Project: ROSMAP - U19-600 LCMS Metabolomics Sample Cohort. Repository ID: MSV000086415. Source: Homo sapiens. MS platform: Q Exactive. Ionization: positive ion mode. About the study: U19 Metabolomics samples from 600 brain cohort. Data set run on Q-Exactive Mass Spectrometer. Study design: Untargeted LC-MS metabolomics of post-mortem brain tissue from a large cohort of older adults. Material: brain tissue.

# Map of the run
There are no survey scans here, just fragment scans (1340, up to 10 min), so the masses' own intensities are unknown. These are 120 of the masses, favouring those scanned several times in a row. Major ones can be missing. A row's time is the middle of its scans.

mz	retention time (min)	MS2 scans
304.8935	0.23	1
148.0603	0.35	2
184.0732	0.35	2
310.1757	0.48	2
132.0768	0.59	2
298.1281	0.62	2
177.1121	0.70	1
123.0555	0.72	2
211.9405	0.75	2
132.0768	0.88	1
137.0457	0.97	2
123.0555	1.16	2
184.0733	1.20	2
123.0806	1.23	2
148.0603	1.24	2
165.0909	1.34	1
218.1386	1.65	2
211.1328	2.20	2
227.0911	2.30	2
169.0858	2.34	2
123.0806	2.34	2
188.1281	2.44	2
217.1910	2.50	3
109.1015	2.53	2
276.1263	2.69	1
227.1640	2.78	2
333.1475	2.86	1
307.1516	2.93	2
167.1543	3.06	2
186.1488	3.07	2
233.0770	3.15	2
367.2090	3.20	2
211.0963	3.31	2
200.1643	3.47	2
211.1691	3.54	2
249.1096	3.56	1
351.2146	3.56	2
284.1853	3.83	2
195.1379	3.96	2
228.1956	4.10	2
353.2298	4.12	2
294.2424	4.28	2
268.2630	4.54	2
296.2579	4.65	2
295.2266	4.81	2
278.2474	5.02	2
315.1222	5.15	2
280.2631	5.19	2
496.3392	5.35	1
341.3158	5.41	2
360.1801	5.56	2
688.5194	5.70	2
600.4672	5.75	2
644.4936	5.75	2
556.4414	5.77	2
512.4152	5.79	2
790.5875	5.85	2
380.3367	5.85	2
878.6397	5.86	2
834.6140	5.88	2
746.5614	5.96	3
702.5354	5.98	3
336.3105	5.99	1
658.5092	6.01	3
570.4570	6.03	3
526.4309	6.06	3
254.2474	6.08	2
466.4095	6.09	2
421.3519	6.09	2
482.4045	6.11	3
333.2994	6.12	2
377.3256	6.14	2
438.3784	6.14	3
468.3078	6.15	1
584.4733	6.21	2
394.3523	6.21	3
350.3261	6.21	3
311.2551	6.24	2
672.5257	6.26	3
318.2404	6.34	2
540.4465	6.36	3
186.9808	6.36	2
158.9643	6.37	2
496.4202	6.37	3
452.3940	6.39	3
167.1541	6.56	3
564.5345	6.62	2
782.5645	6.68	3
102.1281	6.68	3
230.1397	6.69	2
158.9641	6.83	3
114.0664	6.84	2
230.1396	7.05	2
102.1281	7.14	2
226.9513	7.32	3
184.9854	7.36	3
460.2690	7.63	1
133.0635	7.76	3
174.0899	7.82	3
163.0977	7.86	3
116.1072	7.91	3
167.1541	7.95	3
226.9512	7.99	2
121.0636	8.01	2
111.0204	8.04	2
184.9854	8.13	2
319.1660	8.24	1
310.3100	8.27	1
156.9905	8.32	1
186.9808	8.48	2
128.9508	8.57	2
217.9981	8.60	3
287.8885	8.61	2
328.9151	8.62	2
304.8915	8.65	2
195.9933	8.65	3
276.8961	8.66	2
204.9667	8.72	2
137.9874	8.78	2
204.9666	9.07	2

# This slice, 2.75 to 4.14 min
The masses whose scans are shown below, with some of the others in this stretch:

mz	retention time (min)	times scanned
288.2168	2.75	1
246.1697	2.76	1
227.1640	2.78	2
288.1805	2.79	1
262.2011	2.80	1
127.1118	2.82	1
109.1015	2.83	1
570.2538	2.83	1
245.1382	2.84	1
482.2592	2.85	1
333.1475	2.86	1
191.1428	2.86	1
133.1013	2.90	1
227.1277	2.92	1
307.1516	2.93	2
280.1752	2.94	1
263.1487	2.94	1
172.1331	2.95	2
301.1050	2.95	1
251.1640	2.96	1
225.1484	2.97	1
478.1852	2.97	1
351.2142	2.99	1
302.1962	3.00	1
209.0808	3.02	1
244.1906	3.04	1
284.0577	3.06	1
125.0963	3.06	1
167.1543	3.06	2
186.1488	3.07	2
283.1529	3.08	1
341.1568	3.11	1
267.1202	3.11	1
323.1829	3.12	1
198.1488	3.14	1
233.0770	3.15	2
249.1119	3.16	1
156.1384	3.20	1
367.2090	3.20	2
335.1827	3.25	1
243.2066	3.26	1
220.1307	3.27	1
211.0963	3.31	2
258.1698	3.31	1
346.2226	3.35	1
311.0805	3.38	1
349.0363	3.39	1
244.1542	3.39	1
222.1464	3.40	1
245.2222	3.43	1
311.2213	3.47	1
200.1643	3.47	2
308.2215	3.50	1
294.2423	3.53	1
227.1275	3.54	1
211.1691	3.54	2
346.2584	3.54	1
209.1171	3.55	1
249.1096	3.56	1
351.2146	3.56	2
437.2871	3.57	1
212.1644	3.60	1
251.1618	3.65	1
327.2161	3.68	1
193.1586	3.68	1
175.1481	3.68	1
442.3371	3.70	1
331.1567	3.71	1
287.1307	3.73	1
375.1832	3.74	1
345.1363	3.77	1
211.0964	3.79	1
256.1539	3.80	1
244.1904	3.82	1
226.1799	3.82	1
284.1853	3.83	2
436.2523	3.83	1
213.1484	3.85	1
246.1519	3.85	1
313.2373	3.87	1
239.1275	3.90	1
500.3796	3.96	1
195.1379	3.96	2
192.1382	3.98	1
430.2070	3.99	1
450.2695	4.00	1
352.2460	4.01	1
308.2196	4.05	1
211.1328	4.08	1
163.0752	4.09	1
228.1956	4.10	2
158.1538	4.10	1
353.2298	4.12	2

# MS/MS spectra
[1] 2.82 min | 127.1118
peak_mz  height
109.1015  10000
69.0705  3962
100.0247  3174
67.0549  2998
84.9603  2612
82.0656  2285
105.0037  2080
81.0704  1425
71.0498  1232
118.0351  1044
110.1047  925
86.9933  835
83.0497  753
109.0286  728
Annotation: Ion formula C8H15O+; adduct and structure open.
Candidates for C8H14O [M+H]+, with the chance of each: sulcatone, CC(=O)CCC=C(C)C, p=17%; 5-Octen-2-one, CCC=CCCC(C)=O, p=5%; 5-Methyl-5-hepten-2-one, CC=C(C)CCC(C)=O, p=5%; other, p=73%
Assigned peaks: 67.0549: C5H7+ (loss of C3H8O); 69.0705: C5H9+ (loss of C3H6O); 71.0498: C4H7O+ (loss of C4H8); 81.0704: C6H9+ (loss of C2H6O); 83.0497: C5H7O+ (loss of C3H8); 109.1015: C8H13+ (loss of H2O)

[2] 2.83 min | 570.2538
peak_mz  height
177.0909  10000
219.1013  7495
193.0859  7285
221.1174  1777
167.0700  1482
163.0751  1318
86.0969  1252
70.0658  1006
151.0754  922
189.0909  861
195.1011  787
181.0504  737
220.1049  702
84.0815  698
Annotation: Likely formula C27H36O12 ([M+NH4]+, ion C27H40NO12+).
Assigned peaks: 151.0754: C9H11O2+; 163.0751: C10H11O2+; 167.0700: C9H11O3+; 177.0909: C11H13O2+; 181.0504: C9H9O4+; 189.0909: C12H13O2+; 193.0859: C11H13O3+; 195.1011: C11H15O3+; 219.1013: C13H15O3+; 221.1174: C13H17O3+

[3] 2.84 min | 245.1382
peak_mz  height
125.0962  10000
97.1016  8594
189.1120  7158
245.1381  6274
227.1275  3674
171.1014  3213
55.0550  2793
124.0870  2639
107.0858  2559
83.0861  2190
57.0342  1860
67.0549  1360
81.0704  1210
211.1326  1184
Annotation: Ion formula C12H21O5+; adduct and structure open.
Assigned peaks: 55.0550: C4H7+ (loss of C8H14O5); 57.0342: C3H5O+ (loss of C9H16O4); 67.0549: C5H7+ (loss of C7H14O5); 81.0704: C6H9+ (loss of C6H12O5); 83.0861: C6H11+ (loss of C6H10O5); 97.1016: C7H13+ (loss of C5H8O5); 107.0858: C8H11+ (loss of C4H10O5); 125.0962: C8H13O+ (loss of C4H8O4); 171.1014: C9H15O3+ (loss of C3H6O2); 189.1120: C9H17O4+ (loss of C3H4O); 227.1275: C12H19O4+ (loss of H2O); 245.1381: precursor

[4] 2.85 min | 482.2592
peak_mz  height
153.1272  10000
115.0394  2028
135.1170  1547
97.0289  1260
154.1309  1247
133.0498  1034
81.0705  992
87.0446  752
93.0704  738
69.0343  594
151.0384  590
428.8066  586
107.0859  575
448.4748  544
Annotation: Likely formula C21H36O11 ([M+NH4]+, ion C21H40NO11+).
Candidates for C21H36O11 [M+NH4]+, with the chance of each: C=CC1(C)CCC(C(C)(C)OC2OC(COC3OCC(O)(CO)C3O)C(O)C(O)C2O)O1, p=13%; CC1(C)C2CCC(O)(COC3OC(COC4OCC(O)(CO)C4O)C(O)C(O)C3O)C1C2, p=4%; CC1(C)OC2(C)CCC1CC2OC1OC(COC2OCC(O)(CO)C2O)C(O)C(O)C1O, p=4%; Linalool oxide D 3-[apiosyl-(1->6)-glucoside], C=CC1(C)CCC(OC2OC(COC3OCC(O)(CO)C3O)C(O)C(O)C2O)C(C)(C)O1, p=4%; other, p=75%
Assigned peaks: 69.0343: C4H5O+; 81.0705: C6H9+; 87.0446: C4H7O2+; 93.0704: C7H9+; 97.0289: C5H5O2+; 107.0859: C8H11+; 115.0394: C5H7O3+; 133.0498: C5H9O4+; 135.1170: C10H15+; 151.0384: C8H7O3+; 153.1272: C10H17O+

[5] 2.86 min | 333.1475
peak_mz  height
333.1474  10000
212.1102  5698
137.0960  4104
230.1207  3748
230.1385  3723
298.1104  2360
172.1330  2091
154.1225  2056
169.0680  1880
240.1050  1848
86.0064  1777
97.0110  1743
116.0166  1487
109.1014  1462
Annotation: Likely formula C14H24N2O5S ([M+H]+, ion C14H25N2O5S+).
Candidates for C14H24N2O5S [M+H]+, with the chance of each: O=C(O)CCCCCCCC1NC(C(=O)NCC(=O)O)CS1 (in silico), p=17%; other, p=83%
Assigned peaks: 86.0064: C3H4NS+; 97.0110: C5H5S+; 109.1014: C8H13+; 116.0166: C4H6NOS+; 137.0960: C9H13O+ (loss of C5H12N2O4S); 154.1225: C9H16NO+ (loss of C5H9NO4S); 169.0680: C9H13OS+ (loss of C5H12N2O4); 172.1330: C9H18NO2+ (loss of C5H7NO3S); 212.1102: C11H18NOS+ (loss of C3H7NO4); 230.1207: C11H20NO2S+ (loss of C3H5NO3); 230.1385: C11H20NO4+ (loss of C3H5NOS); 240.1050: C12H18NO2S+ (loss of C2H7NO3); 333.1474: precursor

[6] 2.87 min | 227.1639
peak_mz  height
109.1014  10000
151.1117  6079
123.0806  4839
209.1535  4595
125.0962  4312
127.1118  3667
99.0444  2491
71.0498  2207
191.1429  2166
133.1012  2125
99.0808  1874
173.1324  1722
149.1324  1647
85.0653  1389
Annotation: Ion formula C13H23O3+; adduct and structure open.
Assigned peaks: 71.0498: C4H7O+ (loss of C9H16O2); 85.0653: C5H9O+ (loss of C8H14O2); 99.0444: C5H7O2+ (loss of C8H16O); 99.0808: C6H11O+ (loss of C7H12O2); 109.1014: C8H13+ (loss of C5H10O3); 123.0806: C8H11O+ (loss of C5H12O2); 125.0962: C8H13O+ (loss of C5H10O2); 127.1118: C8H15O+ (loss of C5H8O2); 133.1012: C10H13+; 149.1324: C11H17+ (loss of C2H6O3); 151.1117: C10H15O+ (loss of C3H8O2); 173.1324: C13H17+ (loss of 3 H2O); 191.1429: C13H19O+ (loss of 2 H2O); 209.1535: C13H21O2+ (loss of H2O)

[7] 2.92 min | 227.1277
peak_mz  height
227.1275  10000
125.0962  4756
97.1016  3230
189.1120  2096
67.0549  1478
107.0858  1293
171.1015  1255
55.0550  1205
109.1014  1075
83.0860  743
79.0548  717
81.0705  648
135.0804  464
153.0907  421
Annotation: Ion formula C12H19O4+; adduct and structure open. May be an in-source fragment.
Assigned peaks: 55.0550: C4H7+ (loss of C8H12O4); 67.0549: C5H7+ (loss of C7H12O4); 79.0548: C6H7+ (loss of C6H12O4); 81.0705: C6H9+ (loss of C6H10O4); 83.0860: C6H11+ (loss of C6H8O4); 97.1016: C7H13+ (loss of C5H6O4); 107.0858: C8H11+ (loss of C4H8O4); 109.1014: C8H13+ (loss of C4H6O4); 125.0962: C8H13O+ (loss of C4H6O3); 135.0804: C9H11O+ (loss of C3H8O3); 153.0907: C9H13O2+ (loss of C3H6O2); 171.1015: C9H15O3+ (loss of C3H4O); 189.1120: C9H17O4+ (loss of C3H2); 227.1275: precursor

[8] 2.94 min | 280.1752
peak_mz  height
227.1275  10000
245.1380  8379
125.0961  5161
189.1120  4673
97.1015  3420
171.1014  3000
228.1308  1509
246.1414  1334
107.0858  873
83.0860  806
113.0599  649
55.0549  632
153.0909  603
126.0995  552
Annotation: Likely formula C12H22O6 ([M+NH4]+, ion C12H26NO6+).
Assigned peaks: 55.0549: C4H7+; 83.0860: C6H11+ (loss of C6H15NO6); 97.1015: C7H13+ (loss of C5H13NO6); 107.0858: C8H11+; 113.0599: C6H9O2+; 125.0961: C8H13O+; 153.0909: C9H13O2+; 171.1014: C9H15O3+; 189.1120: C9H17O4+ (loss of C3H9NO2); 227.1275: C12H19O4+ (loss of 2 H2O + NH3); 245.1380: C12H21O5+ (loss of H2O + NH3)

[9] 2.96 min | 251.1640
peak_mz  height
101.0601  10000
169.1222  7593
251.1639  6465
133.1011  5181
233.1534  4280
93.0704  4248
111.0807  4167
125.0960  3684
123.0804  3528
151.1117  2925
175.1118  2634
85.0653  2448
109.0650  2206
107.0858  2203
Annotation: Ion formula C15H23O3+; adduct and structure open.
Assigned peaks: 85.0653: C5H9O+ (loss of C10H14O2); 93.0704: C7H9+ (loss of C8H14O3); 101.0601: C5H9O2+ (loss of C10H14O); 107.0858: C8H11+ (loss of C7H12O3); 109.0650: C7H9O+ (loss of C8H14O2); 111.0807: C7H11O+ (loss of C8H12O2); 123.0804: C8H11O+ (loss of C7H12O2); 125.0960: C8H13O+ (loss of C7H10O2); 133.1011: C10H13+ (loss of C5H10O3); 151.1117: C10H15O+ (loss of C5H8O2); 169.1222: C10H17O2+ (loss of C5H6O); 175.1118: C12H15O+ (loss of C3H8O2); 233.1534: C15H21O2+ (loss of H2O); 251.1639: precursor

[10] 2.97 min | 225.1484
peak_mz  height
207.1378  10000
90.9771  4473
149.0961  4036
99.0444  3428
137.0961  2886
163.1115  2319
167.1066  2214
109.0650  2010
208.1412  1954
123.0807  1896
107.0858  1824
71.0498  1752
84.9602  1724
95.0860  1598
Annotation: Likely formula C13H20O3 ([M+H]+, ion C13H21O3+).
Assigned peaks: 71.0498: C4H7O+ (loss of C9H14O2); 95.0860: C7H11+ (loss of C6H10O3); 99.0444: C5H7O2+ (loss of C8H14O); 107.0858: C8H11+ (loss of C5H10O3); 109.0650: C7H9O+ (loss of C6H12O2); 123.0807: C8H11O+ (loss of C5H10O2); 137.0961: C9H13O+ (loss of C4H8O2); 149.0961: C10H13O+ (loss of C3H8O2); 163.1115: C11H15O+ (loss of C2H6O2); 167.1066: C10H15O2+ (loss of C3H6O); 207.1378: C13H19O2+ (loss of H2O)

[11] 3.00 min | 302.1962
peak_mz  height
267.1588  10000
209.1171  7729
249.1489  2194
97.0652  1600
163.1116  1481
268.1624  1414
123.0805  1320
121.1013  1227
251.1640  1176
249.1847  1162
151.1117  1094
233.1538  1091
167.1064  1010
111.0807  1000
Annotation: Likely formula C15H24O5 ([M+NH4]+, ion C15H28NO5+).
Assigned peaks: 97.0652: C6H9O+; 111.0807: C7H11O+ (loss of C8H17NO4); 121.1013: C9H13+ (loss of C6H15NO5); 123.0805: C8H11O+ (loss of C7H17NO4); 151.1117: C10H15O+ (loss of C5H13NO4); 163.1116: C11H15O+; 167.1064: C10H15O2+ (loss of C5H13NO3); 209.1171: C12H17O3+; 249.1489: C15H21O3+ (loss of 2 H2O + NH3); 267.1588: C15H23O4+ (loss of H2O + NH3)

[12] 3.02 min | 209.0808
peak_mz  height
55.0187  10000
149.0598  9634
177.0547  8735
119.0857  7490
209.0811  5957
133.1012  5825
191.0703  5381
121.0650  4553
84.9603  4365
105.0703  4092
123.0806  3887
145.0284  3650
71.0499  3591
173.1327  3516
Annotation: [M+H]+ of C11H12O4: Sinapaldehyde, COc1cc(C=CC=O)cc(OC)c1O, or an isomer much like it.
Candidates for C11H12O4 [M+H]+, with the chance of each: Sinapaldehyde, COc1cc(C=CC=O)cc(OC)c1O, p=37%; other, p=63%
Assigned peaks: 55.0187: C3H3O+ (loss of C8H10O3); 71.0499: C4H7O+ (loss of C7H6O3); 105.0703: C8H9+ (loss of C3H4O4); 119.0857: C9H11+ (loss of C2H2O4); 121.0650: C8H9O+ (loss of C3H4O3); 123.0806: C8H11O+ (loss of C3H2O3); 145.0284: C9H5O2+; 149.0598: C9H9O2+ (loss of C2H4O2); 177.0547: C10H9O3+ (loss of CH4O); 191.0703: C11H11O3+ (loss of H2O); 209.0811: precursor

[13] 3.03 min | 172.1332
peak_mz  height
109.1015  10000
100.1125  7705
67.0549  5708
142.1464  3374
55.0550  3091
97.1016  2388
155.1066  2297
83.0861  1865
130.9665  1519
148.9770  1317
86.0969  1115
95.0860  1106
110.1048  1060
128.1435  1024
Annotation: Ion formula C9H18NO2+; adduct and structure open.
Assigned peaks: 55.0550: C4H7+ (loss of C5H11NO2); 67.0549: C5H7+ (loss of C4H11NO2); 83.0861: C6H11+ (loss of C3H7NO2); 95.0860: C7H11+ (loss of C2H7NO2); 97.1016: C7H13+ (loss of C2H5NO2); 109.1015: C8H13+ (loss of CH5NO2); 155.1066: C9H15O2+ (loss of NH3)

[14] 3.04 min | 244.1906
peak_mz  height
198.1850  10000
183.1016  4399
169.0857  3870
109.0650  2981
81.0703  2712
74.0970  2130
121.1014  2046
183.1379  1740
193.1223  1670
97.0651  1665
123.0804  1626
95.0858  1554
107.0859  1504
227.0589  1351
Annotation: Ion formula C13H26NO3+; adduct and structure open.
Assigned peaks: 74.0970: C4H12N+ (loss of C9H14O3); 81.0703: C6H9+ (loss of C7H17NO3); 95.0858: C7H11+ (loss of C6H15NO3); 97.0651: C6H9O+ (loss of C7H17NO2); 107.0859: C8H11+; 109.0650: C7H9O+; 121.1014: C9H13+; 123.0804: C8H11O+; 183.1379: C11H19O2+ (loss of C2H7NO); 198.1850: C12H24NO+ (loss of CH2O2)

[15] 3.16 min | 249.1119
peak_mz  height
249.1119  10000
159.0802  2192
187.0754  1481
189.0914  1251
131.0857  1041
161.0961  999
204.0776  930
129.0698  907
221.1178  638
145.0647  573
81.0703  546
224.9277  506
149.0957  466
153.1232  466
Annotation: Ion formula C14H17O4+; adduct and structure open.
Assigned peaks: 81.0703: C6H9+ (loss of C8H8O4); 129.0698: C10H9+ (loss of C4H8O4); 131.0857: C10H11+ (loss of C4H6O4); 145.0647: C10H9O+ (loss of C4H8O3); 149.0957: C10H13O+ (loss of C4H4O3); 159.0802: C11H11O+ (loss of C3H6O3); 161.0961: C11H13O+ (loss of C3H4O3); 187.0754: C12H11O2+ (loss of C2H6O2); 189.0914: C12H13O2+ (loss of C2H4O2); 204.0776: C12H12O3+•; 221.1178: C13H17O3+ (loss of CO); 249.1119: precursor

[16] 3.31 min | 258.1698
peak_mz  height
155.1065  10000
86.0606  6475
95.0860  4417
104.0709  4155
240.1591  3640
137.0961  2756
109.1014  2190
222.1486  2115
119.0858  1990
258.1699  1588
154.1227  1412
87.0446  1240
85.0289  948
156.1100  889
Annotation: Likely formula C13H23NO4 ([M+H]+, ion C13H24NO4+).
Assigned peaks: 85.0289: C4H5O2+ (loss of C9H19NO2); 86.0606: C4H8NO+ (loss of C9H16O3); 87.0446: C4H7O2+ (loss of C9H17NO2); 95.0860: C7H11+ (loss of C6H13NO4); 104.0709: C4H10NO2+ (loss of C9H14O2); 109.1014: C8H13+ (loss of C5H11NO4); 119.0858: C9H11+; 137.0961: C9H13O+ (loss of C4H11NO3); 154.1227: C9H16NO+ (loss of C4H8O3); 155.1065: C9H15O2+ (loss of C4H9NO2); 222.1486: C13H20NO2+ (loss of 2 H2O); 240.1591: C13H22NO3+ (loss of H2O); 258.1699: precursor

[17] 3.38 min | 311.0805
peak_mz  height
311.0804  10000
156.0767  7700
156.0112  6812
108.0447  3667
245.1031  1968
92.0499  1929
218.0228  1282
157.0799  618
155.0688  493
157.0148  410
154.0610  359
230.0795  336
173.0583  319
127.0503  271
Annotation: Level 2: Sulfadimethoxine | C12H14N4O4S | [M+H]+ | COc1cc(NS(=O)(=O)c2ccc(N)cc2)nc(OC)n1 Alternative with the same formula: Sulfadoxine (COc1ncnc(NS(=O)(=O)c2ccc(N)cc2)c1OC).
Assigned peaks: 92.0499: C6H6N+; 108.0447: C6H6NO+; 127.0503: C5H7N2O2+ (loss of C7H8N2O2S); 154.0610: C6H8N3O2+ (loss of C6H7NO2S); 156.0112: C6H6NO2S+ (loss of C6H9N3O2); 156.0767: C6H10N3O2+ (loss of C6H5NO2S); 218.0228: C6H8N3O4S+ (loss of C6H7N); 245.1031: C12H13N4O2+ (loss of H2O2S); 311.0804: precursor

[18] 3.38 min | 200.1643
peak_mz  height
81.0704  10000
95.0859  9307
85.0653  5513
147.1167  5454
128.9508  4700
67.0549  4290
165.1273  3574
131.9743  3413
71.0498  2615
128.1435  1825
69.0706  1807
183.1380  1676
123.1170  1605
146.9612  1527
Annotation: Ion formula C11H22NO2+; adduct and structure open.
Assigned peaks: 67.0549: C5H7+ (loss of C6H15NO2); 69.0706: C5H9+ (loss of C6H13NO2); 71.0498: C4H7O+ (loss of C7H15NO); 81.0704: C6H9+ (loss of C5H13NO2); 85.0653: C5H9O+ (loss of C6H13NO); 95.0859: C7H11+ (loss of C4H11NO2); 123.1170: C9H15+ (loss of C2H7NO2); 147.1167: C11H15+ (loss of 2 H2O + NH3); 165.1273: C11H17O+ (loss of H2O + NH3); 183.1380: C11H19O2+ (loss of NH3)

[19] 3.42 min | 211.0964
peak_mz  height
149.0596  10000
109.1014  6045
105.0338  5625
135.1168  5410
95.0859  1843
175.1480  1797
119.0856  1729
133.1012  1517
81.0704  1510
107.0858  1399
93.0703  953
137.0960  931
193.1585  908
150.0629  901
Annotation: Ion formula C11H15O4+; adduct and structure open. May be an in-source fragment.
Assigned peaks: 81.0704: C6H9+ (loss of C5H6O4); 93.0703: C7H9+ (loss of C4H6O4); 95.0859: C7H11+ (loss of C4H4O4); 105.0338: C7H5O+ (loss of C4H10O3); 107.0858: C8H11+ (loss of C3H4O4); 109.1014: C8H13+ (loss of C3H2O4); 119.0856: C9H11+ (loss of C2H4O4); 133.1012: C10H13+ (loss of CH2O4); 137.0960: C9H13O+ (loss of C2H2O3); 149.0596: C9H9O2+ (loss of C2H6O2)

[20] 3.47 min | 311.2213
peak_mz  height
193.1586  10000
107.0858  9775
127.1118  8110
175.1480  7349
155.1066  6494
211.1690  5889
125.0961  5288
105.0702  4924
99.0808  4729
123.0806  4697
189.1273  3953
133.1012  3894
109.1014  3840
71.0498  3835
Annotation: Ion formula C18H31O4+; adduct and structure open.
Assigned peaks: 71.0498: C4H7O+; 99.0808: C6H11O+; 105.0702: C8H9+; 107.0858: C8H11+; 109.1014: C8H13+; 123.0806: C8H11O+ (loss of C10H20O3); 125.0961: C8H13O+ (loss of C10H18O3); 127.1118: C8H15O+ (loss of C10H16O3); 133.1012: C10H13+ (loss of C8H18O4); 155.1066: C9H15O2+ (loss of C9H16O2); 175.1480: C13H19+ (loss of C5H12O4); 193.1586: C13H21O+ (loss of C5H10O3); 211.1690: C13H23O2+ (loss of C5H8O2)

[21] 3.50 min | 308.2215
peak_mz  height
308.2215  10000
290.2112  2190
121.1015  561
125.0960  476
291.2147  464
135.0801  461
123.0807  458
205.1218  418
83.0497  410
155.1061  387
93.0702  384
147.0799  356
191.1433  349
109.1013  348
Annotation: Ion formula C18H30NO3+; adduct and structure open.
Assigned peaks: 83.0497: C5H7O+; 93.0702: C7H9+; 109.1013: C8H13+ (loss of C10H17NO3); 121.1015: C9H13+ (loss of C9H17NO3); 123.0807: C8H11O+ (loss of C10H19NO2); 125.0960: C8H13O+ (loss of C10H17NO2); 135.0801: C9H11O+ (loss of C9H19NO2); 147.0799: C10H11O+ (loss of C8H19NO2); 155.1061: C9H15O2+ (loss of C9H15NO); 191.1433: C13H19O+ (loss of C5H11NO2); 205.1218: C13H17O2+ (loss of C5H13NO); 290.2112: C18H28NO2+ (loss of H2O); 308.2215: precursor

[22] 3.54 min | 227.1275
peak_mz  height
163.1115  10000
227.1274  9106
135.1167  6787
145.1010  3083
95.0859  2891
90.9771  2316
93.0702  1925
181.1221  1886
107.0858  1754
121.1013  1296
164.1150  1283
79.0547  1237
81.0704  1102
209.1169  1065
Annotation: Likely formula C12H18O4 ([M+H]+, ion C12H19O4+).
Assigned peaks: 79.0547: C6H7+ (loss of C6H12O4); 81.0704: C6H9+ (loss of C6H10O4); 93.0702: C7H9+ (loss of C5H10O4); 95.0859: C7H11+ (loss of C5H8O4); 107.0858: C8H11+ (loss of C4H8O4); 121.1013: C9H13+ (loss of C3H6O4); 135.1167: C10H15+ (loss of C2H4O4); 145.1010: C11H13+; 163.1115: C11H15O+ (loss of CH2O2 + H2O); 181.1221: C11H17O2+ (loss of CH2O2); 209.1169: C12H17O3+ (loss of H2O); 227.1274: precursor

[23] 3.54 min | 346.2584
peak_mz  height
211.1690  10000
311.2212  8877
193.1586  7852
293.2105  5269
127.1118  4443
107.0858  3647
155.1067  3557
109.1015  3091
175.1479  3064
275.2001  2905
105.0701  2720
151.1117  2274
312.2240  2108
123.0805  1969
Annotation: Likely formula C18H32O5 ([M+NH4]+, ion C18H36NO5+).
Assigned peaks: 105.0701: C8H9+; 107.0858: C8H11+; 109.1015: C8H13+; 123.0805: C8H11O+; 127.1118: C8H15O+; 151.1117: C10H15O+; 155.1067: C9H15O2+ (loss of C9H21NO3); 175.1479: C13H19+; 211.1690: C13H23O2+ (loss of C5H13NO3)

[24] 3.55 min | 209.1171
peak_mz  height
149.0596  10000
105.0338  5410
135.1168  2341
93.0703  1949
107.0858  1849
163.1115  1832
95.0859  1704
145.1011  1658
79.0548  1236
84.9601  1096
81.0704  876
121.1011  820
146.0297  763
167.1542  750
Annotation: Appears at about the same time as scan 22, and the two masses fit one molecule, C12H18O4, as [M+H]+ there and [M+H-H2O]+ here. So this ion is probably C12H17O3+.
Assigned peaks: 79.0548: C6H7+ (loss of C6H10O3); 81.0704: C6H9+ (loss of C6H8O3); 93.0703: C7H9+ (loss of C5H8O3); 95.0859: C7H11+ (loss of C5H6O3); 105.0338: C7H5O+ (loss of C5H12O2); 107.0858: C8H11+ (loss of C4H6O3); 121.1011: C9H13+ (loss of C3H4O3); 135.1168: C10H15+ (loss of C2H2O3); 145.1011: C11H13+ (loss of CH2O2 + H2O); 149.0596: C9H9O2+ (loss of C3H8O); 163.1115: C11H15O+ (loss of CH2O2)

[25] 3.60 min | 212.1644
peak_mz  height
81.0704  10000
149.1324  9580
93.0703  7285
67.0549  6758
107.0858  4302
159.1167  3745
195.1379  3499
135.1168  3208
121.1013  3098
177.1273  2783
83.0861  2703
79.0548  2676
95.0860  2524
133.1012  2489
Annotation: Ion formula C12H22NO2+; adduct and structure open.
Assigned peaks: 67.0549: C5H7+ (loss of C7H15NO2); 79.0548: C6H7+ (loss of C6H15NO2); 81.0704: C6H9+ (loss of C6H13NO2); 83.0861: C6H11+ (loss of C6H11NO2); 93.0703: C7H9+ (loss of C5H13NO2); 95.0860: C7H11+ (loss of C5H11NO2); 107.0858: C8H11+ (loss of C4H11NO2); 121.1013: C9H13+ (loss of C3H9NO2); 133.1012: C10H13+; 135.1168: C10H15+ (loss of C2H7NO2); 149.1324: C11H17+ (loss of CH5NO2); 159.1167: C12H15+ (loss of 2 H2O + NH3); 177.1273: C12H17O+ (loss of H2O + NH3); 195.1379: C12H19O2+ (loss of NH3)

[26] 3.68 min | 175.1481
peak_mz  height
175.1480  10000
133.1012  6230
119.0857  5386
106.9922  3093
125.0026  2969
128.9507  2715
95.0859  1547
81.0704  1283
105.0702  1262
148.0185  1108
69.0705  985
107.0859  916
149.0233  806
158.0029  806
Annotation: Ion formula C13H19+; adduct and structure open.
Assigned peaks: 69.0705: C5H9+ (loss of C8H10); 81.0704: C6H9+ (loss of C7H10); 95.0859: C7H11+ (loss of C6H8); 105.0702: C8H9+ (loss of C5H10); 107.0859: C8H11+ (loss of C5H8); 119.0857: C9H11+ (loss of C4H8); 133.1012: C10H13+ (loss of C3H6); 175.1480: precursor

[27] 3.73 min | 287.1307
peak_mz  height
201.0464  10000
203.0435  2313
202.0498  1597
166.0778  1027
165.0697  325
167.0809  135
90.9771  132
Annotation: [M+H]+ of C17H19ClN2: 1-[(4-Chlorophenyl)phenylmethyl]piperazine, Clc1ccc(C(c2ccccc2)N2CCNCC2)cc1. Class: Benzene and substituted derivatives.
Candidates for C17H19ClN2 [M+H]+, with the chance of each: 1-[(4-Chlorophenyl)phenylmethyl]piperazine, Clc1ccc(C(c2ccccc2)N2CCNCC2)cc1, p=97%; other, p=3%
Assigned peaks: 166.0778: C13H10+•; 201.0464: C13H10Cl+ from *C(c1ccccc1)c1ccc(Cl)cc1

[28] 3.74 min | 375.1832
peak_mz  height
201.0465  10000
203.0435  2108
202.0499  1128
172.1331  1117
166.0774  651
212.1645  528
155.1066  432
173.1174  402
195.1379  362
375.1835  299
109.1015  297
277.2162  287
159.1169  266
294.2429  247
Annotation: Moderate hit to Hydroxyzine, C(O)COCCN1CCN(C(c2ccccc2)c2ccc(Cl)cc2)CC1; C21H27ClN2O2 as [M+H]+. The formula is firmer than the structure.
Assigned peaks: 201.0465: C13H10Cl+ (loss of C8H18N2O2); 375.1835: precursor

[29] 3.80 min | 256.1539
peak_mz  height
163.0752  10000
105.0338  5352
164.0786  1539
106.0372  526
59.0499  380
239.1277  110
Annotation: Likely formula C13H18O4 ([M+NH4]+, ion C13H22NO4+).
Candidates for C13H18O4 [M+NH4]+, with the chance of each: 1-(2-hydroxypropoxy)propan-2-yl benzoate, CC(O)COCC(C)OC(=O)c1ccccc1, p=13%; 1-(1-hydroxypropan-2-yloxy)propan-2-yl benzoate, CC(CO)OCC(C)OC(=O)c1ccccc1, p=10%; 2-(2-hydroxypropoxy)propyl benzoate, CC(O)COC(C)COC(=O)c1ccccc1, p=4%; 2-(1-hydroxypropan-2-yloxy)propyl benzoate, CC(CO)OC(C)COC(=O)c1ccccc1, p=3%; other, p=70%
Assigned peaks: 105.0338: C7H5O+; 163.0752: C10H11O2+

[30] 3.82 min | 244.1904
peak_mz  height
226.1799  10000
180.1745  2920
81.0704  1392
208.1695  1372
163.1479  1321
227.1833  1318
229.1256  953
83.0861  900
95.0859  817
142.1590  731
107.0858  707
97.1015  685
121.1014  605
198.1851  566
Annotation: Likely formula C13H25NO3 ([M+H]+, ion C13H26NO3+).
Candidates for C13H25NO3 [M+H]+, with the chance of each: 13-amino-13-oxotridecanoic acid, NC(=O)CCCCCCCCCCCC(=O)O (in silico), p=21%; other, p=79%
Assigned peaks: 81.0704: C6H9+ (loss of C7H17NO3); 83.0861: C6H11+ (loss of C7H15NO3); 95.0859: C7H11+ (loss of C6H15NO3); 97.1015: C7H13+ (loss of C6H13NO3); 107.0858: C8H11+; 121.1014: C9H13+; 142.1590: C9H20N+ (loss of C4H6O3); 163.1479: C12H19+; 180.1745: C12H22N+ (loss of CH2O2 + H2O); 198.1851: C12H24NO+ (loss of CH2O2); 208.1695: C13H22NO+ (loss of 2 H2O); 226.1799: C13H24NO2+ (loss of H2O)

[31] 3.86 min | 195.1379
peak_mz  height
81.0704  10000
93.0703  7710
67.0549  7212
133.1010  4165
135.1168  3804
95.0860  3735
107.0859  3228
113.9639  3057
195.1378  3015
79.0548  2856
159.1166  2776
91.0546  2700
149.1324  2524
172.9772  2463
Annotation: Ion formula C12H19O2+; adduct and structure open.
Assigned peaks: 67.0549: C5H7+ (loss of C7H12O2); 79.0548: C6H7+ (loss of C6H12O2); 81.0704: C6H9+ (loss of C6H10O2); 91.0546: C7H7+ (loss of C5H12O2); 93.0703: C7H9+ (loss of C5H10O2); 95.0860: C7H11+ (loss of C5H8O2); 107.0859: C8H11+ (loss of C4H8O2); 133.1010: C10H13+ (loss of C2H6O2); 135.1168: C10H15+ (loss of C2H4O2); 149.1324: C11H17+ (loss of CH2O2); 159.1166: C12H15+ (loss of 2 H2O); 195.1378: precursor

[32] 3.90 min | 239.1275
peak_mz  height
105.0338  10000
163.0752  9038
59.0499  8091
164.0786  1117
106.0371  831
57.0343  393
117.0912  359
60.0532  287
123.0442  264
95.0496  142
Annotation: Likely formula C13H18O4 ([M+H]+, ion C13H19O4+). Class: Benzene and substituted derivatives.
Candidates for C13H18O4 [M+H]+, with the chance of each: 1-(1-hydroxypropan-2-yloxy)propan-2-yl benzoate, CC(CO)OCC(C)OC(=O)c1ccccc1, p=5%; 3-(3-hydroxypropoxy)propyl benzoate, O=C(OCCCOCCCO)c1ccccc1, p=4%; 1-(2-hydroxypropoxy)propan-2-yl benzoate, CC(O)COCC(C)OC(=O)c1ccccc1, p=3%; other, p=88%
Assigned peaks: 59.0499: C3H7O+ (loss of C10H12O3); 105.0338: C7H5O+ (loss of C6H14O3); 163.0752: C10H11O2+ (loss of C3H8O2)

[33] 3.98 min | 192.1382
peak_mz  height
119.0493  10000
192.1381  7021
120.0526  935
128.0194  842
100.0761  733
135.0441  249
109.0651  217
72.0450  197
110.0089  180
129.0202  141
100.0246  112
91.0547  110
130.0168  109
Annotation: Ion formula C12H18NO+; adduct and structure open.
Assigned peaks: 100.0761: C5H10NO+ (loss of C7H8); 119.0493: C8H7O+ (loss of C4H11N); 192.1381: precursor

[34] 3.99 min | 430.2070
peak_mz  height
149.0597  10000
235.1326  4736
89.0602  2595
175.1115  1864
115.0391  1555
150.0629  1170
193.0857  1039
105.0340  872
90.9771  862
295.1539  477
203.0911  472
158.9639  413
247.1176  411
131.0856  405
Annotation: Likely formula C20H28O9 ([M+NH4]+, ion C20H32NO9+). Class: Benzene and substituted derivatives.
Candidates for C20H28O9 [M+NH4]+, with the chance of each: O=C(CCCC(=O)OCCOCCOC(=O)c1ccccc1)OCCOCCO (in silico), p=12%; other, p=88%
Assigned peaks: 89.0602: C4H9O2+; 105.0340: C7H5O+; 115.0391: C5H7O3+; 131.0856: C10H11+; 149.0597: C9H9O2+; 175.1115: C12H15O+; 193.0857: C11H13O3+; 203.0911: C9H15O5+; 235.1326: C14H19O3+ (loss of C6H13NO6); 247.1176: C11H19O6+ (loss of C9H13NO3); 295.1539: C16H23O5+ (loss of C4H9NO4)

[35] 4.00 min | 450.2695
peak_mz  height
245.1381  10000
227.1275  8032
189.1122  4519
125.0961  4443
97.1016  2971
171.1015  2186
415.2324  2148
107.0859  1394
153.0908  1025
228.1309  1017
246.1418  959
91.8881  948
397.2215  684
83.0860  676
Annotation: Ion formula probably C21H40NO9+.
Assigned peaks: 83.0860: C6H11+; 97.1016: C7H13+; 107.0859: C8H11+; 125.0961: C8H13O+; 153.0908: C9H13O2+; 171.1015: C9H15O3+; 189.1122: C9H17O4+; 227.1275: C12H19O4+; 245.1381: C12H21O5+; 415.2324: C21H35O8+ (loss of H2O + NH3)

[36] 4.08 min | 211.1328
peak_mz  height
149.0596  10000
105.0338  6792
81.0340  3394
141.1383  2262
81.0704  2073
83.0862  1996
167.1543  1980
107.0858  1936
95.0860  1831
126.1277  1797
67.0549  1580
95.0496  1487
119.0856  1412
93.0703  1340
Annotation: Level 4: C12H19O3+.
Assigned peaks: 67.0549: C5H7+ (loss of C7H12O3); 81.0340: C5H5O+ (loss of C7H14O2); 81.0704: C6H9+ (loss of C6H10O3); 83.0862: C6H11+ (loss of C6H8O3); 93.0703: C7H9+ (loss of C5H10O3); 95.0496: C6H7O+ (loss of C6H12O2); 95.0860: C7H11+ (loss of C5H8O3); 105.0338: C7H5O+; 107.0858: C8H11+ (loss of C4H8O3); 119.0856: C9H11+ (loss of C3H8O3); 149.0596: C9H9O2+

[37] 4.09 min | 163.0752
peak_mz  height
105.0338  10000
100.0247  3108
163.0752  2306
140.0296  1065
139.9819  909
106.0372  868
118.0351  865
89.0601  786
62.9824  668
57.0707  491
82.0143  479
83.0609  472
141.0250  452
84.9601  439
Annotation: Ion formula C10H11O2+; adduct and structure open.
Assigned peaks: 105.0338: C7H5O+ (loss of C3H6O); 163.0752: precursor

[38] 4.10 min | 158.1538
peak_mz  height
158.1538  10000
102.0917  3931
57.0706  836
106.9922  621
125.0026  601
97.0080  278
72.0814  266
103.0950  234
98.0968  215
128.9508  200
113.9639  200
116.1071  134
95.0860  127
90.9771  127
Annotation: Ion formula C9H20NO+; adduct and structure open.
Assigned peaks: 57.0706: C4H9+ (loss of C5H11NO); 72.0814: C4H10N+ (loss of C5H10O); 98.0968: C6H12N+ (loss of C3H8O); 102.0917: C5H12NO+ (loss of C4H8); 158.1538: precursor

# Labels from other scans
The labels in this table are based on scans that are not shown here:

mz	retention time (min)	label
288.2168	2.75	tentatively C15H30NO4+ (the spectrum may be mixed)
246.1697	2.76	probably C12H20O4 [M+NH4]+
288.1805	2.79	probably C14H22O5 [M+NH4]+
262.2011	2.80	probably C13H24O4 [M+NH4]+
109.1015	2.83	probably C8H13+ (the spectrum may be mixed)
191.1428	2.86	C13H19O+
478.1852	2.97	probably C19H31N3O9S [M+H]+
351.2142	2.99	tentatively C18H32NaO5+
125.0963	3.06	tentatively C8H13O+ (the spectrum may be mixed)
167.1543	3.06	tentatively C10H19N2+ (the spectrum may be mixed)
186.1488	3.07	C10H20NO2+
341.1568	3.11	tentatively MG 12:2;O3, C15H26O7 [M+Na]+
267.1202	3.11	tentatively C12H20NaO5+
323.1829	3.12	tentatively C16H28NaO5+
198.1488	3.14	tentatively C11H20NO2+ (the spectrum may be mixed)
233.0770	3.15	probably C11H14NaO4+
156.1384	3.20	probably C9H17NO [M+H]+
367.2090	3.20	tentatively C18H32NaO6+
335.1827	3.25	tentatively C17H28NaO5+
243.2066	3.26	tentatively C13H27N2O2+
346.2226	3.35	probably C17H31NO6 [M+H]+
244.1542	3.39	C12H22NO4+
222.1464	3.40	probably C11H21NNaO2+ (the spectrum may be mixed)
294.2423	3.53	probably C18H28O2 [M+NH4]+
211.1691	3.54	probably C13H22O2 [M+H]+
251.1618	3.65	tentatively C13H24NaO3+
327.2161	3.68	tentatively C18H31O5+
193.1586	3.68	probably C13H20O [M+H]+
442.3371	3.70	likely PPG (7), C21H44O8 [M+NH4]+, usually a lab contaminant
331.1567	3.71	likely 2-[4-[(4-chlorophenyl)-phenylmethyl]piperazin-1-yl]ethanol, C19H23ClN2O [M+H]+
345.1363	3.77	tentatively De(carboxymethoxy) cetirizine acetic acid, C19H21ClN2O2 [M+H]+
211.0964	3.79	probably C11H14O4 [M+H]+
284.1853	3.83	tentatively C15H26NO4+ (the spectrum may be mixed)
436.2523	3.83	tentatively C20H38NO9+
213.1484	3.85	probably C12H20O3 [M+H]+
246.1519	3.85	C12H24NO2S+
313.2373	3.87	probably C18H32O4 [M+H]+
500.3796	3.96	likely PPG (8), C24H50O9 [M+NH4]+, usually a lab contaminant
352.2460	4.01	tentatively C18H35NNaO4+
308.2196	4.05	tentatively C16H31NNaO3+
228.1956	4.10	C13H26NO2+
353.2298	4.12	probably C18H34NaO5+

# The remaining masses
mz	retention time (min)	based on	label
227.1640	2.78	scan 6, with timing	probably [M+H-H2O]+ of the molecule that gives 262.2011 (C13H24O4)
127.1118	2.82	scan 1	C8H15O+
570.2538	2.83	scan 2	probably C27H36O12 [M+NH4]+
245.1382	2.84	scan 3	C12H21O5+
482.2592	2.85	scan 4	probably C21H36O11 [M+NH4]+
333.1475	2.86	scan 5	probably C14H24N2O5S [M+H]+
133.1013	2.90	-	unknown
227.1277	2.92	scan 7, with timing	probably [M+H-2H2O]+ of the molecule that gives 280.1752 (C12H22O6)
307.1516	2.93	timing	probably [M+Na]+ of the molecule that gives 302.1962 (C15H24O5)
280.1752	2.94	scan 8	probably C12H22O6 [M+NH4]+
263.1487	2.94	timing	probably [M+H]+ of the molecule that gives 280.1752 (C12H22O6)
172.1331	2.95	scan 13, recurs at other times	C9H18NO2+ (perhaps background, or a peak's tail)
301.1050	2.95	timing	probably [M+K]+ of the molecule that gives 280.1752 (C12H22O6)
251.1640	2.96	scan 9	C15H23O3+
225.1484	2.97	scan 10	probably C13H20O3 [M+H]+
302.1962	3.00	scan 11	probably C15H24O5 [M+NH4]+
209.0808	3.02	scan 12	Sinapaldehyde or an isomer, C11H12O4 [M+H]+
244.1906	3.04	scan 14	C13H26NO3+
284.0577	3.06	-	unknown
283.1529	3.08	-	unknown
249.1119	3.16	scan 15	C14H17O4+
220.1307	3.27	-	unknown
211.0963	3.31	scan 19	C11H15O4+
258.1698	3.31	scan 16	probably C13H23NO4 [M+H]+
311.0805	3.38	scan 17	putatively Sulfadimethoxine or an isomer, C12H14N4O4S [M+H]+, often an added standard
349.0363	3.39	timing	probably [M+K]+ of the molecule that gives 311.0805 (putatively Sulfadimethoxine or an isomer), often an added standard
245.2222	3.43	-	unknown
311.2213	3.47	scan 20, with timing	probably [M+H-H2O]+ of the molecule that gives 346.2584 (C18H32O5)
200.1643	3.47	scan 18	C11H22NO2+
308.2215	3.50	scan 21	C18H30NO3+
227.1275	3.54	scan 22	probably C12H18O4 [M+H]+
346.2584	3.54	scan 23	probably C18H32O5 [M+NH4]+
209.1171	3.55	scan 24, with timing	probably [M+H-H2O]+ of the molecule that gives 227.1275 (C12H18O4)
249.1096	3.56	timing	probably [M+Na]+ of the molecule that gives 227.1275 (C12H18O4)
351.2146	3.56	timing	probably [M+Na]+ of the molecule that gives 346.2584 (C18H32O5)
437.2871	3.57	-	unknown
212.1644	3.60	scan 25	C12H22NO2+
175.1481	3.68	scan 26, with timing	probably [M+H-H2O]+ of the molecule that gives 193.1586 (C13H20O)
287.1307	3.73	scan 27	1-[(4-Chlorophenyl)phenylmethyl]piperazine, C17H19ClN2 [M+H]+
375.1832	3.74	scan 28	tentatively Hydroxyzine or an isomer, C21H27ClN2O2 [M+H]+
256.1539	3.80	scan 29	probably C13H18O4 [M+NH4]+
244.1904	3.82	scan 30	probably C13H25NO3 [M+H]+
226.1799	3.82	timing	probably [M+H-H2O]+ of the molecule that gives 244.1904 (C13H25NO3)
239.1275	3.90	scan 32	probably C13H18O4 [M+H]+
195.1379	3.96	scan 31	C12H19O2+
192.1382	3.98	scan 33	C12H18NO+
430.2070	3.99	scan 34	probably C20H28O9 [M+NH4]+
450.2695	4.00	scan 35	tentatively C21H40NO9+
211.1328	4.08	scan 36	C12H19O3+
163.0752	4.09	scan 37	C10H11O2+
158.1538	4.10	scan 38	C9H20NO+

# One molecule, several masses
- At 2.80 min, 2 masses probably come from one molecule, C13H24O4: 262.2011 [M+NH4]+ and 227.1640 [M+H-H2O]+.
- At 2.94 min, 4 masses probably come from one molecule, C12H22O6: 280.1752 [M+NH4]+, 263.1487 [M+H]+, 301.1050 [M+K]+ and 227.1277 [M+H-2H2O]+.
- At 3.00 min, 2 masses probably come from one molecule, C15H24O5: 302.1962 [M+NH4]+ and 307.1516 [M+Na]+.
- At 3.38 min, 2 masses probably come from one molecule, putatively Sulfadimethoxine or an isomer (C12H14N4O4S), often an added standard: 311.0805 [M+H]+ and 349.0363 [M+K]+.
- At 3.54 min, 3 masses probably come from one molecule, C12H18O4: 227.1275 [M+H]+, 249.1096 [M+Na]+ and 209.1171 [M+H-H2O]+.
- At 3.54 min, 3 masses probably come from one molecule, C18H32O5: 346.2584 [M+NH4]+, 351.2146 [M+Na]+ and 311.2213 [M+H-H2O]+.
- At 3.68 min, 2 masses probably come from one molecule, C13H20O: 193.1586 [M+H]+ and 175.1481 [M+H-H2O]+.
- At 3.82 min, 2 masses probably come from one molecule, C13H25NO3: 244.1904 [M+H]+ and 226.1799 [M+H-H2O]+.